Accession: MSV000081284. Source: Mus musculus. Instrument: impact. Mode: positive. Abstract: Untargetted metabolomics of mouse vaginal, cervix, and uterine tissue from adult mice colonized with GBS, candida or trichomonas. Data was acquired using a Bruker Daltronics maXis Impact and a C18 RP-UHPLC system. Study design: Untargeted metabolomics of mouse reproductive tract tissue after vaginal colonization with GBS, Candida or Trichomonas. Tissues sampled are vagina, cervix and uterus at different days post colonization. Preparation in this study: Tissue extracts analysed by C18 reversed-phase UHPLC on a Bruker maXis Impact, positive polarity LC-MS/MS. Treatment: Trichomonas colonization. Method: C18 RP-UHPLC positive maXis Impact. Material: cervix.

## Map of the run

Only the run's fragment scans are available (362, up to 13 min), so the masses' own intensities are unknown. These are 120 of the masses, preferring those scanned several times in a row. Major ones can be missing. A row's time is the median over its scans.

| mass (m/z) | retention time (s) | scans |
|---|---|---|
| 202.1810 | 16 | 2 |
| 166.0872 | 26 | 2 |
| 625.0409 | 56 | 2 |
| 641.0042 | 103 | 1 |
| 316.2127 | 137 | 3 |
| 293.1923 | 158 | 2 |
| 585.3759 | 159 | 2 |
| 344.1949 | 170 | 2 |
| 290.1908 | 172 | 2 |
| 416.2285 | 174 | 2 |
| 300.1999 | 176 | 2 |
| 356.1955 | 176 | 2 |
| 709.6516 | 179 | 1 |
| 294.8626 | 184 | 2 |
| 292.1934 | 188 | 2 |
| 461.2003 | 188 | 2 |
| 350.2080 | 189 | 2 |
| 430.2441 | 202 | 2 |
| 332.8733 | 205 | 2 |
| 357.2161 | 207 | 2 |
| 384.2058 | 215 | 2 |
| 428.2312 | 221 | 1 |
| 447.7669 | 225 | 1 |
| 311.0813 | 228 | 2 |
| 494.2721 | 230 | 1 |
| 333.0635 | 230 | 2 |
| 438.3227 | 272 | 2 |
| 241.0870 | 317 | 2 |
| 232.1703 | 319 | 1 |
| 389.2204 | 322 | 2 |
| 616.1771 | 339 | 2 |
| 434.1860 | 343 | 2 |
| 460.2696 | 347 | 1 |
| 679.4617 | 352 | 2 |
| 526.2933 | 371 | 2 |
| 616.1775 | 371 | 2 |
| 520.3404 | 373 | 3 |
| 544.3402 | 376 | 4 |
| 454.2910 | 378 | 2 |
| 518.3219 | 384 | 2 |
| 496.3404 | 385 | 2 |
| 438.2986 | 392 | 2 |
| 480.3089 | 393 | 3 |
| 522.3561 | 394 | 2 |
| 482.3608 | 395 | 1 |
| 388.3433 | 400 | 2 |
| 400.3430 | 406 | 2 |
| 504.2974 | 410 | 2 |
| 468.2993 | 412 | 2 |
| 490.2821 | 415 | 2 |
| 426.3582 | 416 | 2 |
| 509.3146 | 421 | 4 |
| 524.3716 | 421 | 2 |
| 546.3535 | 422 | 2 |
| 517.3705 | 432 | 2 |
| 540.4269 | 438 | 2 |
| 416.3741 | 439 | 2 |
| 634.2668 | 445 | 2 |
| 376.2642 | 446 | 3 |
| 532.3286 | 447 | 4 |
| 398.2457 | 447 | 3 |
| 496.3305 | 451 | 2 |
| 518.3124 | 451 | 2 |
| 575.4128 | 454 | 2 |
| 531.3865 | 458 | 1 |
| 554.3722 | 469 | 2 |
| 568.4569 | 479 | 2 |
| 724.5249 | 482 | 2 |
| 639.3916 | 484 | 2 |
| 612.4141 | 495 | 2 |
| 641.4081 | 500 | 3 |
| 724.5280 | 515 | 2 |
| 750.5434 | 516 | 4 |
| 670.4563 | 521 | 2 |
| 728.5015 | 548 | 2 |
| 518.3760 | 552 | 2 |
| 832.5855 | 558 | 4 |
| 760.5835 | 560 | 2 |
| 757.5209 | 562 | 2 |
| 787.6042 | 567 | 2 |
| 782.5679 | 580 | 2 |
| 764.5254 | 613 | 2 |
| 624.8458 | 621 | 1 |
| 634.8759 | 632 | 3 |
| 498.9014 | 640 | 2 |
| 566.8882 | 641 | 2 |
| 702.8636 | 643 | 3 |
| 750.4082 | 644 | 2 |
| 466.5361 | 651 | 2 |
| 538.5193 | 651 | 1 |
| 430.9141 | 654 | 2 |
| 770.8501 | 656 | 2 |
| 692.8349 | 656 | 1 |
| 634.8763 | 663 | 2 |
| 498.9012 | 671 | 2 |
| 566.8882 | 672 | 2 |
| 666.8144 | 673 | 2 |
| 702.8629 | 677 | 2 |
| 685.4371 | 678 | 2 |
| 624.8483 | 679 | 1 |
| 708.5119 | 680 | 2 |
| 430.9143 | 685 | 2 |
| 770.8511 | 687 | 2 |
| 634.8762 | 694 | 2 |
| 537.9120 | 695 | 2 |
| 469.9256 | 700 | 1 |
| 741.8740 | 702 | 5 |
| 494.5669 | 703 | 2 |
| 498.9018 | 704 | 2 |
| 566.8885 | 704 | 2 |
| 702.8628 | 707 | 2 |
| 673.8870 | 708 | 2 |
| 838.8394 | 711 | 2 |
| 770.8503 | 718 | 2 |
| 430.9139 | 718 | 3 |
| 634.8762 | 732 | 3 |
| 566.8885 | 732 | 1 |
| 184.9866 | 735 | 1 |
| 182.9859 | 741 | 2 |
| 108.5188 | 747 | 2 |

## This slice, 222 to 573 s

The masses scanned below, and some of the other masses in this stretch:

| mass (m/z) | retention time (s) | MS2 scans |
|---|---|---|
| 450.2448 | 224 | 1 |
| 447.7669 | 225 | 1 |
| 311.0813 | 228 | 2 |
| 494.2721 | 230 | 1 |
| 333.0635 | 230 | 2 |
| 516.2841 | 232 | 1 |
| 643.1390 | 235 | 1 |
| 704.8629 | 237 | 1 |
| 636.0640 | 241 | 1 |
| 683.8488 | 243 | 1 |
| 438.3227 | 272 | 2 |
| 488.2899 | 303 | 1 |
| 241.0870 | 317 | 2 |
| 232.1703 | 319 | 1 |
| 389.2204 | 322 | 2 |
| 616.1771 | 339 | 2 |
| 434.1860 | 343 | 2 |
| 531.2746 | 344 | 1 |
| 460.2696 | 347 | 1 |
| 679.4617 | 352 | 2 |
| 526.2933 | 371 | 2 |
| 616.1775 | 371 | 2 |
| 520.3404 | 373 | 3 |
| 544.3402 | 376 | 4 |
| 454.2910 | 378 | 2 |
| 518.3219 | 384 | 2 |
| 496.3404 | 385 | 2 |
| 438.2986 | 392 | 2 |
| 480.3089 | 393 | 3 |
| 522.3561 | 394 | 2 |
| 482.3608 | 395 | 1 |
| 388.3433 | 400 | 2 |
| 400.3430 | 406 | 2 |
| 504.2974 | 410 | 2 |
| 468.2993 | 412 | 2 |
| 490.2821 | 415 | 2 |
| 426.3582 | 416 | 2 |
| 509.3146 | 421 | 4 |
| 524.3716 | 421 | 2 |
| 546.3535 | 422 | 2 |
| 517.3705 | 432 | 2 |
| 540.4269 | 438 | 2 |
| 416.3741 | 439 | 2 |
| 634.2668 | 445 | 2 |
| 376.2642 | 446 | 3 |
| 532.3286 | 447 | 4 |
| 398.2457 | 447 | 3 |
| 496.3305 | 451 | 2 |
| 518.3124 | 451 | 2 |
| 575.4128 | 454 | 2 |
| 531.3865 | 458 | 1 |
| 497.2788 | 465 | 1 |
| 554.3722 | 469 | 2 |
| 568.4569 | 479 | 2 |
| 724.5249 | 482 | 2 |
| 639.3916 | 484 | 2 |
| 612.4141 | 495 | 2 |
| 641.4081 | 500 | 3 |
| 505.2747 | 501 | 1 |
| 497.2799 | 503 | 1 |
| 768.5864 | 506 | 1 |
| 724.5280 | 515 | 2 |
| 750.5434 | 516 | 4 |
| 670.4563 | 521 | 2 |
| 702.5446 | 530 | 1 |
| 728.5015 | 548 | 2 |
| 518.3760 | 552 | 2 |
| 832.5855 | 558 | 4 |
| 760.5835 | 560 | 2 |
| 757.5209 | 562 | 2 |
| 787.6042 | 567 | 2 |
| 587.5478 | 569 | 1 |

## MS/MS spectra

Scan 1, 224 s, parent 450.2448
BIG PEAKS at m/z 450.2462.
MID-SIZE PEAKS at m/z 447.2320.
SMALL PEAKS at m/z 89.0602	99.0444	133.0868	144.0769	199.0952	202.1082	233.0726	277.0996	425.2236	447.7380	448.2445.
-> Low-mass fragments fit 144.0769 C5H10N3O2+, 133.0868 C6H13O3+, 89.0602 C4H9O2+. Commonly read as 133.0868 (polyethylene glycol unit), 89.0602 (polyethylene glycol unit), though other structures fit. No confident formula. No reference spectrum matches.

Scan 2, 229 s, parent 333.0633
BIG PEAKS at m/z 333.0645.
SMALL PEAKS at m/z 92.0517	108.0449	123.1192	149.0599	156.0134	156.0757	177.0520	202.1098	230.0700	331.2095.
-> Likely formula C12H14N4O4S ([M+Na]+, ion C12H14N4NaO4S+).

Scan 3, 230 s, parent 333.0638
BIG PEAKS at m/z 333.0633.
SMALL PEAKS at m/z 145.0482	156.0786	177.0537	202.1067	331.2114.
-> [M+Na]+ of C12H14N4O4S; best candidate, uncertain: Sulfadimethoxine, COc1cc(NS(=O)(=O)c2ccc(N)cc2)nc(OC)n1. A better scan would help confirm this.
Fragment ions: m/z 156.0786 C9H11NNa+; m/z 177.0537 C8H10NaO3+; m/z 333.0633 precursor
Candidates for C12H14N4O4S [M+Na]+, with the chance of each: Sulfadimethoxine, COc1cc(NS(=O)(=O)c2ccc(N)cc2)nc(OC)n1 66%; Sulfadoxine, COc1ncnc(NS(=O)(=O)c2ccc(N)cc2)c1OC 5%; sulphamoprine, COc1cc(OC)nc(NS(=O)(=O)c2ccc(N)cc2)n1 3%; none of these 26%

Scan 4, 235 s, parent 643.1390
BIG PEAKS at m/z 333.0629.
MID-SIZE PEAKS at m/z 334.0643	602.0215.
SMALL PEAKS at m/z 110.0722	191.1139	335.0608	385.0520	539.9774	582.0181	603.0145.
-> Comes out with scan 3, and together they fit one molecule, C12H14N4O4S, as [M+Na]+ there and [2M+Na]+ here. So this ion is probably C24H28N8NaO8S2+.
Fragment ions: m/z 110.0722 C5H8N3+; m/z 191.1139 C6H15N4O3+

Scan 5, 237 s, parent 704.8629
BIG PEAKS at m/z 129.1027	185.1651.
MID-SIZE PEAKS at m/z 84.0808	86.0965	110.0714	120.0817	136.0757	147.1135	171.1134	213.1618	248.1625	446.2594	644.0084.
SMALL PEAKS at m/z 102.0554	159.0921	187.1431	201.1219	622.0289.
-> Low-mass fragments fit 159.0921 C10H11N2+, 147.1135 C6H15N2O2+, 120.0817 C8H10N+, 110.0714 C5H8N3+, 102.0554 C4H8NO2+, 86.0965 C5H12N+, 84.0808 C5H10N+. Commonly read as 120.0817 (phenylalanine immonium), 110.0714 (histidine immonium), 86.0965 (leucine or isoleucine immonium), though other structures fit. No confident formula. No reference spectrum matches.

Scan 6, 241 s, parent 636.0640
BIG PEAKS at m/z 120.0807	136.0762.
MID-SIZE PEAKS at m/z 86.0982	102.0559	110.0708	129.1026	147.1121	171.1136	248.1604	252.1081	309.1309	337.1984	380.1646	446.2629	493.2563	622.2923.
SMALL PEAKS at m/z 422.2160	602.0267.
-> Low-mass fragments fit 120.0807 C8H10N+, 102.0559 C4H8NO2+. Commonly read as 120.0807 (phenylalanine immonium), though other structures fit. No confident formula. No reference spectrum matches.

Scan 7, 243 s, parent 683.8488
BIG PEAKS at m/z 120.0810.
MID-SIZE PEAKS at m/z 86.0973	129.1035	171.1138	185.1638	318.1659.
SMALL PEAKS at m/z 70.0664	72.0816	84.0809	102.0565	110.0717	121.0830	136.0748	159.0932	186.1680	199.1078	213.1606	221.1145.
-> Low-mass fragments fit 171.1138 C8H15N2O2+, 129.1035 C6H13N2O+, 120.0810 C8H10N+, 110.0717 C5H8N3+, 86.0973 C5H12N+, 84.0809 C5H10N+, 72.0816 C4H10N+. Commonly read as 120.0810 (phenylalanine immonium), 86.0973 (leucine or isoleucine immonium), though other structures fit. No confident formula. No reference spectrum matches.

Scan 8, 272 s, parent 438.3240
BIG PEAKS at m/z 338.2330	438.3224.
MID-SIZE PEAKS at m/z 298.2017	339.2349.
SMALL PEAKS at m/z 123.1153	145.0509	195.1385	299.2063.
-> Formula candidates: C25H44NO5+ 0.38. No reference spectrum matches.

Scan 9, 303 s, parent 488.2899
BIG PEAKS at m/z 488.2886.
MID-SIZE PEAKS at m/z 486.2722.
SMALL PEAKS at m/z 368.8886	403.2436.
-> Best ion formula, uncertain: C28H39N3NaO3+. A better scan would help confirm this.

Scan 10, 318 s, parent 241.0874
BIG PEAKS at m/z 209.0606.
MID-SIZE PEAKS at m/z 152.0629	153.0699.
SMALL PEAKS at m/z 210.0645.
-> [M+H]+ of C15H12O3, probably Methyl 2-benzoylbenzoate, COC(=O)c1ccccc1C(=O)c1ccccc1. Likely class: Benzene and substituted derivatives.
Fragment ions: m/z 152.0629 C12H8+•; m/z 153.0699 C12H9+ (loss of C3H4O3); m/z 209.0606 C14H9O2+ (loss of CH4O)
Candidates for C15H12O3 [M+H]+, with the chance of each: Methyl 2-benzoylbenzoate, COC(=O)c1ccccc1C(=O)c1ccccc1 78%; none of these 22%

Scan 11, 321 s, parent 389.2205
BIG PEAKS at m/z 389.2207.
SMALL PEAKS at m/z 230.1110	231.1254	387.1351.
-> Best ion formula, uncertain: C21H25N8+. A better scan would help confirm this.

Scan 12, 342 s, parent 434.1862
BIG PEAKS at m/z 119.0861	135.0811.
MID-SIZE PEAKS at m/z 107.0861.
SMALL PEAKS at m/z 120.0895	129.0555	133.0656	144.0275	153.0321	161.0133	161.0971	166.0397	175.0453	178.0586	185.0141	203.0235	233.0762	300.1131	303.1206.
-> Low-mass fragments fit 135.0811 C9H11O+, 119.0861 C9H11+, 107.0861 C8H11+. No confident formula. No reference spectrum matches.

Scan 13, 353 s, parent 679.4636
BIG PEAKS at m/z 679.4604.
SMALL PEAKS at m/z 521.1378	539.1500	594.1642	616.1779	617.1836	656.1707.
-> Best ion formula, uncertain: C33H68NaO12+. Another ion of the same compound would help confirm this.

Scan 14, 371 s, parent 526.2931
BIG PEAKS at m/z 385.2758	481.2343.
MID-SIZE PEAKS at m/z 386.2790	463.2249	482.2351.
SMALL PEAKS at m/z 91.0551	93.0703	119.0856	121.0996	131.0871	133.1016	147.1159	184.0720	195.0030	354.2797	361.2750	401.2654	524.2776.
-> The ion is C27H45NO7P+. A better scan would help confirm this.

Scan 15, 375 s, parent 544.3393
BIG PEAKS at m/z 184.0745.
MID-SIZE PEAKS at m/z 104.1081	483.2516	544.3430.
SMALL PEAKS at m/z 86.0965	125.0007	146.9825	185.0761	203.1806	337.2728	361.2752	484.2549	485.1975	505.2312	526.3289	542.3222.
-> Likely the lipid LPC 20:4 (C28H50NO7P, [M+H]+).
Fragment ions: m/z 86.0965 C5H12N+; m/z 104.1081 C5H14NO+; m/z 125.0007 C2H6O4P+; m/z 184.0745 C5H15NO4P+; m/z 361.2752 C23H37O3+; m/z 544.3430 precursor

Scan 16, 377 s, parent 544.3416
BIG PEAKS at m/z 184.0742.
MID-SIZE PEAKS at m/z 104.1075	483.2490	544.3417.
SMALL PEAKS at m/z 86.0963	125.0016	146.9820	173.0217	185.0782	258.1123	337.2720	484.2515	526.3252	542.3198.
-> Likely the lipid LPC 20:4 (C28H50NO7P, [M+H]+).
Fragment ions: m/z 104.1075 C5H14NO+; m/z 184.0742 C5H15NO4P+; m/z 544.3417 precursor

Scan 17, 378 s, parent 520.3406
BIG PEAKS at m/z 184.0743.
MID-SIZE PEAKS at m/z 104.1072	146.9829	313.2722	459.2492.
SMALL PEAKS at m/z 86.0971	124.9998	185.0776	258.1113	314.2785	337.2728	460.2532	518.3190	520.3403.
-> Tentatively the lipid LPC 18:2 (C26H50NO7P, [M+H]+).
Fragment ions: m/z 86.0971 C5H12N+; m/z 104.1072 C5H14NO+; m/z 124.9998 C2H6O4P+; m/z 184.0743 C5H15NO4P+; m/z 258.1113 C8H21NO6P+; m/z 520.3403 precursor

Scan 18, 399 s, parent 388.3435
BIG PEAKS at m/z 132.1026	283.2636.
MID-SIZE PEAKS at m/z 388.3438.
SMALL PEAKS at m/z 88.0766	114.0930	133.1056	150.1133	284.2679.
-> [M+H]+ of C22H45NO4; probably 2-[bis(2-hydroxyethyl)amino]ethyl hexadecanoate, CCCCCCCCCCCCCCCC(=O)OCCN(CCO)CCO or a near isomer. Likely class: Fatty Acyls.
Fragment ions: m/z 88.0766 C4H10NO+; m/z 132.1026 C6H14NO2+; m/z 150.1133 C6H16NO3+; m/z 283.2636 C18H35O2+; m/z 388.3438 precursor

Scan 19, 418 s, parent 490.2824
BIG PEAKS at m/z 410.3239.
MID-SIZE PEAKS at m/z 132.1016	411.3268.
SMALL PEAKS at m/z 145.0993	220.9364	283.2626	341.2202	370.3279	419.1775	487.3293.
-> Likely formula C22H45NO7S ([M+Na]+, ion C22H45NNaO7S+).
Fragment ions: m/z 132.1016 C6H14NO2+; m/z 410.3239 C22H45NNaO4+ (loss of SO3)
Candidates for C22H45NO7S [M+Na]+, with the chance of each: CCCCCCCCCCCCCCCC(=O)OCCN(CCO)CCOS(=O)(=O)O (in silico) 20%; none of these 80%

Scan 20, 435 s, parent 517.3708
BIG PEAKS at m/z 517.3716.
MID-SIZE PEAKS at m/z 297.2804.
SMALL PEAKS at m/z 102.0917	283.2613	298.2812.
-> Best ion formula, uncertain: C26H54NaO8+. Another ion of the same compound would help confirm this.
Fragment ions: m/z 297.2804 C19H37O2+; m/z 517.3716 precursor

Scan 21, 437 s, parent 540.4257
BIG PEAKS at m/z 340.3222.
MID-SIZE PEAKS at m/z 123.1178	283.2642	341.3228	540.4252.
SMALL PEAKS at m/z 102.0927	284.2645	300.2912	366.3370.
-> Likely formula C31H57NO6 ([M+H]+, ion C31H58NO6+).
Fragment ions: m/z 102.0927 C5H12NO+; m/z 123.1178 C9H15+; m/z 283.2642 C18H35O2+; m/z 340.3222 C21H42NO2+; m/z 366.3370 C23H44NO2+; m/z 540.4252 precursor
Candidates for C31H57NO6 [M+H]+, with the chance of each: CCCCCCCCCCCCCCCC(=O)OCCN1C(C)(C)CC(OC(=O)CCC(=O)O)CC1(C)C (in silico) 23%; none of these 77%

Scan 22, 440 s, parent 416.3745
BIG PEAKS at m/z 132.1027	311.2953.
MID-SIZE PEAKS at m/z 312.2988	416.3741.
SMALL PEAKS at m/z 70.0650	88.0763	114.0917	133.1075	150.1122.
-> Tentatively CCCCCCCCCCCCCCCCCC(=O)OCCN(CCO)CCO or a related isomer (C24H49NO4, [M+H]+).
Fragment ions: m/z 70.0650 C4H8N+; m/z 88.0763 C4H10NO+; m/z 114.0917 C6H12NO+; m/z 132.1027 C6H14NO2+; m/z 311.2953 C20H39O2+; m/z 416.3741 precursor

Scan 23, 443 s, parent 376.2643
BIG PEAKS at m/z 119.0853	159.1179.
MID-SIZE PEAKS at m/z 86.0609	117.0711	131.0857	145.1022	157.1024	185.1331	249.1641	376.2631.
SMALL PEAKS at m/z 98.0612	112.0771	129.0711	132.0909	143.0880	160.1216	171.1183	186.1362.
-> Likely formula C26H33NO ([M+H]+, ion C26H34NO+).
Fragment ions: m/z 86.0609 C4H8NO+; m/z 98.0612 C5H8NO+; m/z 112.0771 C6H10NO+; m/z 117.0711 C9H9+; m/z 119.0853 C9H11+; m/z 129.0711 C10H9+; m/z 131.0857 C10H11+; m/z 145.1022 C11H13+; m/z 157.1024 C12H13+; m/z 159.1179 C12H15+; m/z 171.1183 C13H15+; m/z 185.1331 C14H17+; m/z 249.1641 C19H21+; m/z 376.2631 precursor

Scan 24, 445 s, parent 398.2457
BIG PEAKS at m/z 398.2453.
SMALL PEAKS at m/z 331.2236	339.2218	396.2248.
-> Comes out with scan 23, and the two masses fit one molecule, C26H33NO, as [M+H]+ there and [M+Na]+ here. That would make the ion C26H33NNaO+.

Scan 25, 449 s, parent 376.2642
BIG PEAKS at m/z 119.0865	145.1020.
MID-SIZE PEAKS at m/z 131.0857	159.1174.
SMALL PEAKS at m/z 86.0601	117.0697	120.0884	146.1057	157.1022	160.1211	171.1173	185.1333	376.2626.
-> Likely formula C26H33NO ([M+H]+, ion C26H34NO+).
Fragment ions: m/z 86.0601 C4H8NO+; m/z 117.0697 C9H9+; m/z 119.0865 C9H11+; m/z 131.0857 C10H11+; m/z 145.1020 C11H13+; m/z 159.1174 C12H15+; m/z 185.1333 C14H17+; m/z 376.2626 precursor

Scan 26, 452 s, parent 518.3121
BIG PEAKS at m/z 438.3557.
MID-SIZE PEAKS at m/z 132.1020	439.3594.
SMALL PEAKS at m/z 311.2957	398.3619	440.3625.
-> Likely formula C24H49NO7S ([M+Na]+, ion C24H49NNaO7S+).
Fragment ions: m/z 132.1020 C6H14NO2+; m/z 311.2957 C20H39O2+; m/z 438.3557 C24H49NNaO4+ (loss of SO3)
Candidates for C24H49NO7S [M+Na]+, with the chance of each: CCCCCCCCCCCCCCCCCC(=O)OCCN(CCO)CCOS(=O)(=O)O (in silico) 21%; none of these 79%

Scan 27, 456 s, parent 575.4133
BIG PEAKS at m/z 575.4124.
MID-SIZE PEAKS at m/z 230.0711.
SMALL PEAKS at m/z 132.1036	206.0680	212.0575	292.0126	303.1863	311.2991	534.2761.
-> Best ion formula, uncertain: C29H60NaO9+. Another ion of the same compound would help confirm this.

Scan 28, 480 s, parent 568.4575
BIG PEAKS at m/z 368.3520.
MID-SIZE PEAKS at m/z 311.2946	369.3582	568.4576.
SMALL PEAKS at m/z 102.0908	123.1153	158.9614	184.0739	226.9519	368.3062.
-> Best ion formula, uncertain: C33H62NO6+. A better scan would help confirm this.

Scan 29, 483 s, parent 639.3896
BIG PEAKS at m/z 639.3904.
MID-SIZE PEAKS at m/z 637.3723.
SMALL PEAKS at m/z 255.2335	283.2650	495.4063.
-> Best ion formula, uncertain: C36H56NaO8+.

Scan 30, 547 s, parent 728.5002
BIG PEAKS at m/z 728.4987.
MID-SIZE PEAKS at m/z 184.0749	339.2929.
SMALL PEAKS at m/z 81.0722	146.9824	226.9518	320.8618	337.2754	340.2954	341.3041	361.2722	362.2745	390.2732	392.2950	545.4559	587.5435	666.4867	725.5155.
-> No confident formula. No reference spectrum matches.

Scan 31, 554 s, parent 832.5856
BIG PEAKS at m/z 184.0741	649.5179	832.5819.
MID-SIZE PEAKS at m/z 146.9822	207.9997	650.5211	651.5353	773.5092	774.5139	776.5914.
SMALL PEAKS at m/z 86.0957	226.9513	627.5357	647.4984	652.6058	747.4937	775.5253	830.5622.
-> Best ion formula, uncertain: C46H84NNaO8P+.
Fragment ions: m/z 146.9822 C2H5NaO4P+; m/z 207.9997 C3H8NNaO6P+; m/z 747.4937 C41H73NaO8P+ (loss of C5H11N); m/z 773.5092 C43H75NaO8P+ (loss of C3H9N); m/z 775.5253 C43H77NaO8P+ (loss of C3H7N); m/z 832.5819 precursor

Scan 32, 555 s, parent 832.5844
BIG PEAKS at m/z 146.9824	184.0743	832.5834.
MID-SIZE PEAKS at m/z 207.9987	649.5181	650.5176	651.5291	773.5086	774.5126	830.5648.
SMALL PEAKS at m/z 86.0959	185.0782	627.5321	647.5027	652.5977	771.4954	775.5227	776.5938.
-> Best ion formula, uncertain: C46H84NNaO8P+. Likely class: Glycerophospholipids.
Fragment ions: m/z 86.0959 C5H12N+; m/z 146.9824 C2H5NaO4P+; m/z 207.9987 C3H8NNaO6P+; m/z 776.5938 C44H84NNaO6P+ (loss of C2O2); m/z 832.5834 precursor

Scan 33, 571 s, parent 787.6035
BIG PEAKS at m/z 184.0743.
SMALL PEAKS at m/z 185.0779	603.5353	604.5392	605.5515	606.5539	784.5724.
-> The ion is C44H85NO8P+. Likely class: Glycerophospholipids. What was isolated is the M+1 isotope of that ion.

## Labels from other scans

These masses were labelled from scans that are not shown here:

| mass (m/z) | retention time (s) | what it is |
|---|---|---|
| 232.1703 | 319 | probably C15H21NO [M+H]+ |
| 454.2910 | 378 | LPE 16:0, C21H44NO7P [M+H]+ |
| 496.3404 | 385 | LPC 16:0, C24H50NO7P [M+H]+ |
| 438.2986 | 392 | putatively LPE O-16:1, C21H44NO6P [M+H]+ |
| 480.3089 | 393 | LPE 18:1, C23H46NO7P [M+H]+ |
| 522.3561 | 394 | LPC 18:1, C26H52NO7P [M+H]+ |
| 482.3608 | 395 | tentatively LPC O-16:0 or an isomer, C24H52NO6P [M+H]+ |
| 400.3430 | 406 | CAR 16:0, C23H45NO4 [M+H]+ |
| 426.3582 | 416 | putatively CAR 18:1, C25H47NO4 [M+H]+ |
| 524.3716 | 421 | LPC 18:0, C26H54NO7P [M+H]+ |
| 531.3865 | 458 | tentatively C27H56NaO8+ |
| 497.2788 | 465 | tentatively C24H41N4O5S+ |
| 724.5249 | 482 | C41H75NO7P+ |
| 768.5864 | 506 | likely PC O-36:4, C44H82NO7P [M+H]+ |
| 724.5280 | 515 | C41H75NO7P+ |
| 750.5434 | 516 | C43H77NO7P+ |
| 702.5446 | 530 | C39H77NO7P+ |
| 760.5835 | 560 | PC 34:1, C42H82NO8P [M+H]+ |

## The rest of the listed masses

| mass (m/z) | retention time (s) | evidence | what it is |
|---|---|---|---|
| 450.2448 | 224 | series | probably a PEG-type polymer or detergent, one of a series 44.026 Da apart in neutral mass |
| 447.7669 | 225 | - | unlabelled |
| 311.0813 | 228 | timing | probably [M+H]+ of the molecule that gives 333.0635 (tentatively Sulfadimethoxine), often an added standard |
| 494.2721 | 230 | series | probably a PEG-type polymer or detergent, one of a series 44.026 Da apart in neutral mass |
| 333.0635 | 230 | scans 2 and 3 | tentatively Sulfadimethoxine, C12H14N4O4S [M+Na]+, often an added standard |
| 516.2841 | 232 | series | probably a PEG-type polymer or detergent, one of a series 44.026 Da apart in neutral mass |
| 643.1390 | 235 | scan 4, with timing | probably [2M+Na]+ of the molecule that gives 333.0635 (tentatively Sulfadimethoxine), often an added standard |
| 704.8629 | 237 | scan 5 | unlabelled |
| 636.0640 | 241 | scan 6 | unlabelled |
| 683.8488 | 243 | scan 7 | unlabelled |
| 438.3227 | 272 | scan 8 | unlabelled |
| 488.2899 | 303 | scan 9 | tentatively C28H39N3NaO3+ |
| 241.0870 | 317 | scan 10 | likely Methyl 2-benzoylbenzoate, C15H12O3 [M+H]+, usually a lab contaminant |
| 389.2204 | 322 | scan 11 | tentatively C21H25N8+ |
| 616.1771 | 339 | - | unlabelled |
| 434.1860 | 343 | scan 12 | unlabelled |
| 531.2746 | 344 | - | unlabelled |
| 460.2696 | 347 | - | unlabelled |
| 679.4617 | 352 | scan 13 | tentatively C33H68NaO12+ |
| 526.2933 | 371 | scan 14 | probably C27H45NO7P+ |
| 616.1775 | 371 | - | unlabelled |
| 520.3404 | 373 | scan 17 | tentatively LPC 18:2, C26H50NO7P [M+H]+ |
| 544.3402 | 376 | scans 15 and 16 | likely LPC 20:4, C28H50NO7P [M+H]+ |
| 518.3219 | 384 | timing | probably [M+Na]+ of the molecule that gives 496.3404 (LPC 16:0) |
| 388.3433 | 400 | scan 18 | likely 2-[bis(2-hydroxyethyl)amino]ethyl hexadecanoate or an isomer, C22H45NO4 [M+H]+, usually a lab contaminant |
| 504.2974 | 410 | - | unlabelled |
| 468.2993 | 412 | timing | probably [M+H]+ of the molecule that gives 490.2821 (C22H45NO7S) |
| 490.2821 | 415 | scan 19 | probably C22H45NO7S [M+Na]+ |
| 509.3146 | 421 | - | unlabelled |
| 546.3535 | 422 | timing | probably [M+Na]+ of the molecule that gives 524.3716 (LPC 18:0) |
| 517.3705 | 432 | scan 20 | tentatively C26H54NaO8+ |
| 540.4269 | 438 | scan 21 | probably C31H57NO6 [M+H]+ |
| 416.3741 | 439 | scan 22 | tentatively CCCCCCCCCCCCCCCCCC(=O)OCCN(CCO)CCO or an isomer, C24H49NO4 [M+H]+, usually a lab contaminant |
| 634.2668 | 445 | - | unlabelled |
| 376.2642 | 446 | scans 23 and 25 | probably C26H33NO [M+H]+ |
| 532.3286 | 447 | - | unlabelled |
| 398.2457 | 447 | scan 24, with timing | probably [M+Na]+ of the molecule that gives 376.2642 (C26H33NO) |
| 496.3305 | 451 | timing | probably [M+H]+ of the molecule that gives 518.3124 (C24H49NO7S) |
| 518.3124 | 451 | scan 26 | probably C24H49NO7S [M+Na]+ |
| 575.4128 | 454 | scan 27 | tentatively C29H60NaO9+ |
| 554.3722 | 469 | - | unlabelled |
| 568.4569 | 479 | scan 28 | tentatively C33H62NO6+ |
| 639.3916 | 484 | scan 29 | tentatively C36H56NaO8+ |
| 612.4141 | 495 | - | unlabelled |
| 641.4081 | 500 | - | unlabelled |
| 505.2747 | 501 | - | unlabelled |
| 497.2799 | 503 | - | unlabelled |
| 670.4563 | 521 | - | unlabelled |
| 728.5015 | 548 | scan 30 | unlabelled |
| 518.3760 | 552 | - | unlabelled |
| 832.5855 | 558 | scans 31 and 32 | tentatively C46H84NNaO8P+ |
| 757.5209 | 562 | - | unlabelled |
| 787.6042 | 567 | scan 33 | perhaps an isotope peak of C44H85NO8P+ |
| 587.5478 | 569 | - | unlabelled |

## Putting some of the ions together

- At 230 s, 3 masses probably come from one molecule, tentatively Sulfadimethoxine (C12H14N4O4S), often an added standard: 333.0635 [M+Na]+, 311.0813 [M+H]+ and 643.1390 [2M+Na]+.
- At 385 s, 2 masses probably come from one molecule, LPC 16:0 (C24H50NO7P): 496.3404 [M+H]+ and 518.3219 [M+Na]+.
- At 415 s, 2 masses probably come from one molecule, C22H45NO7S: 490.2821 [M+Na]+ and 468.2993 [M+H]+.
- At 421 s, 2 masses probably come from one molecule, LPC 18:0 (C26H54NO7P): 524.3716 [M+H]+ and 546.3535 [M+Na]+.
- At 446 s, 2 masses probably come from one molecule, C26H33NO: 376.2642 [M+H]+ and 398.2457 [M+Na]+.
- At 451 s, 2 masses probably come from one molecule, C24H49NO7S: 518.3124 [M+Na]+ and 496.3305 [M+H]+.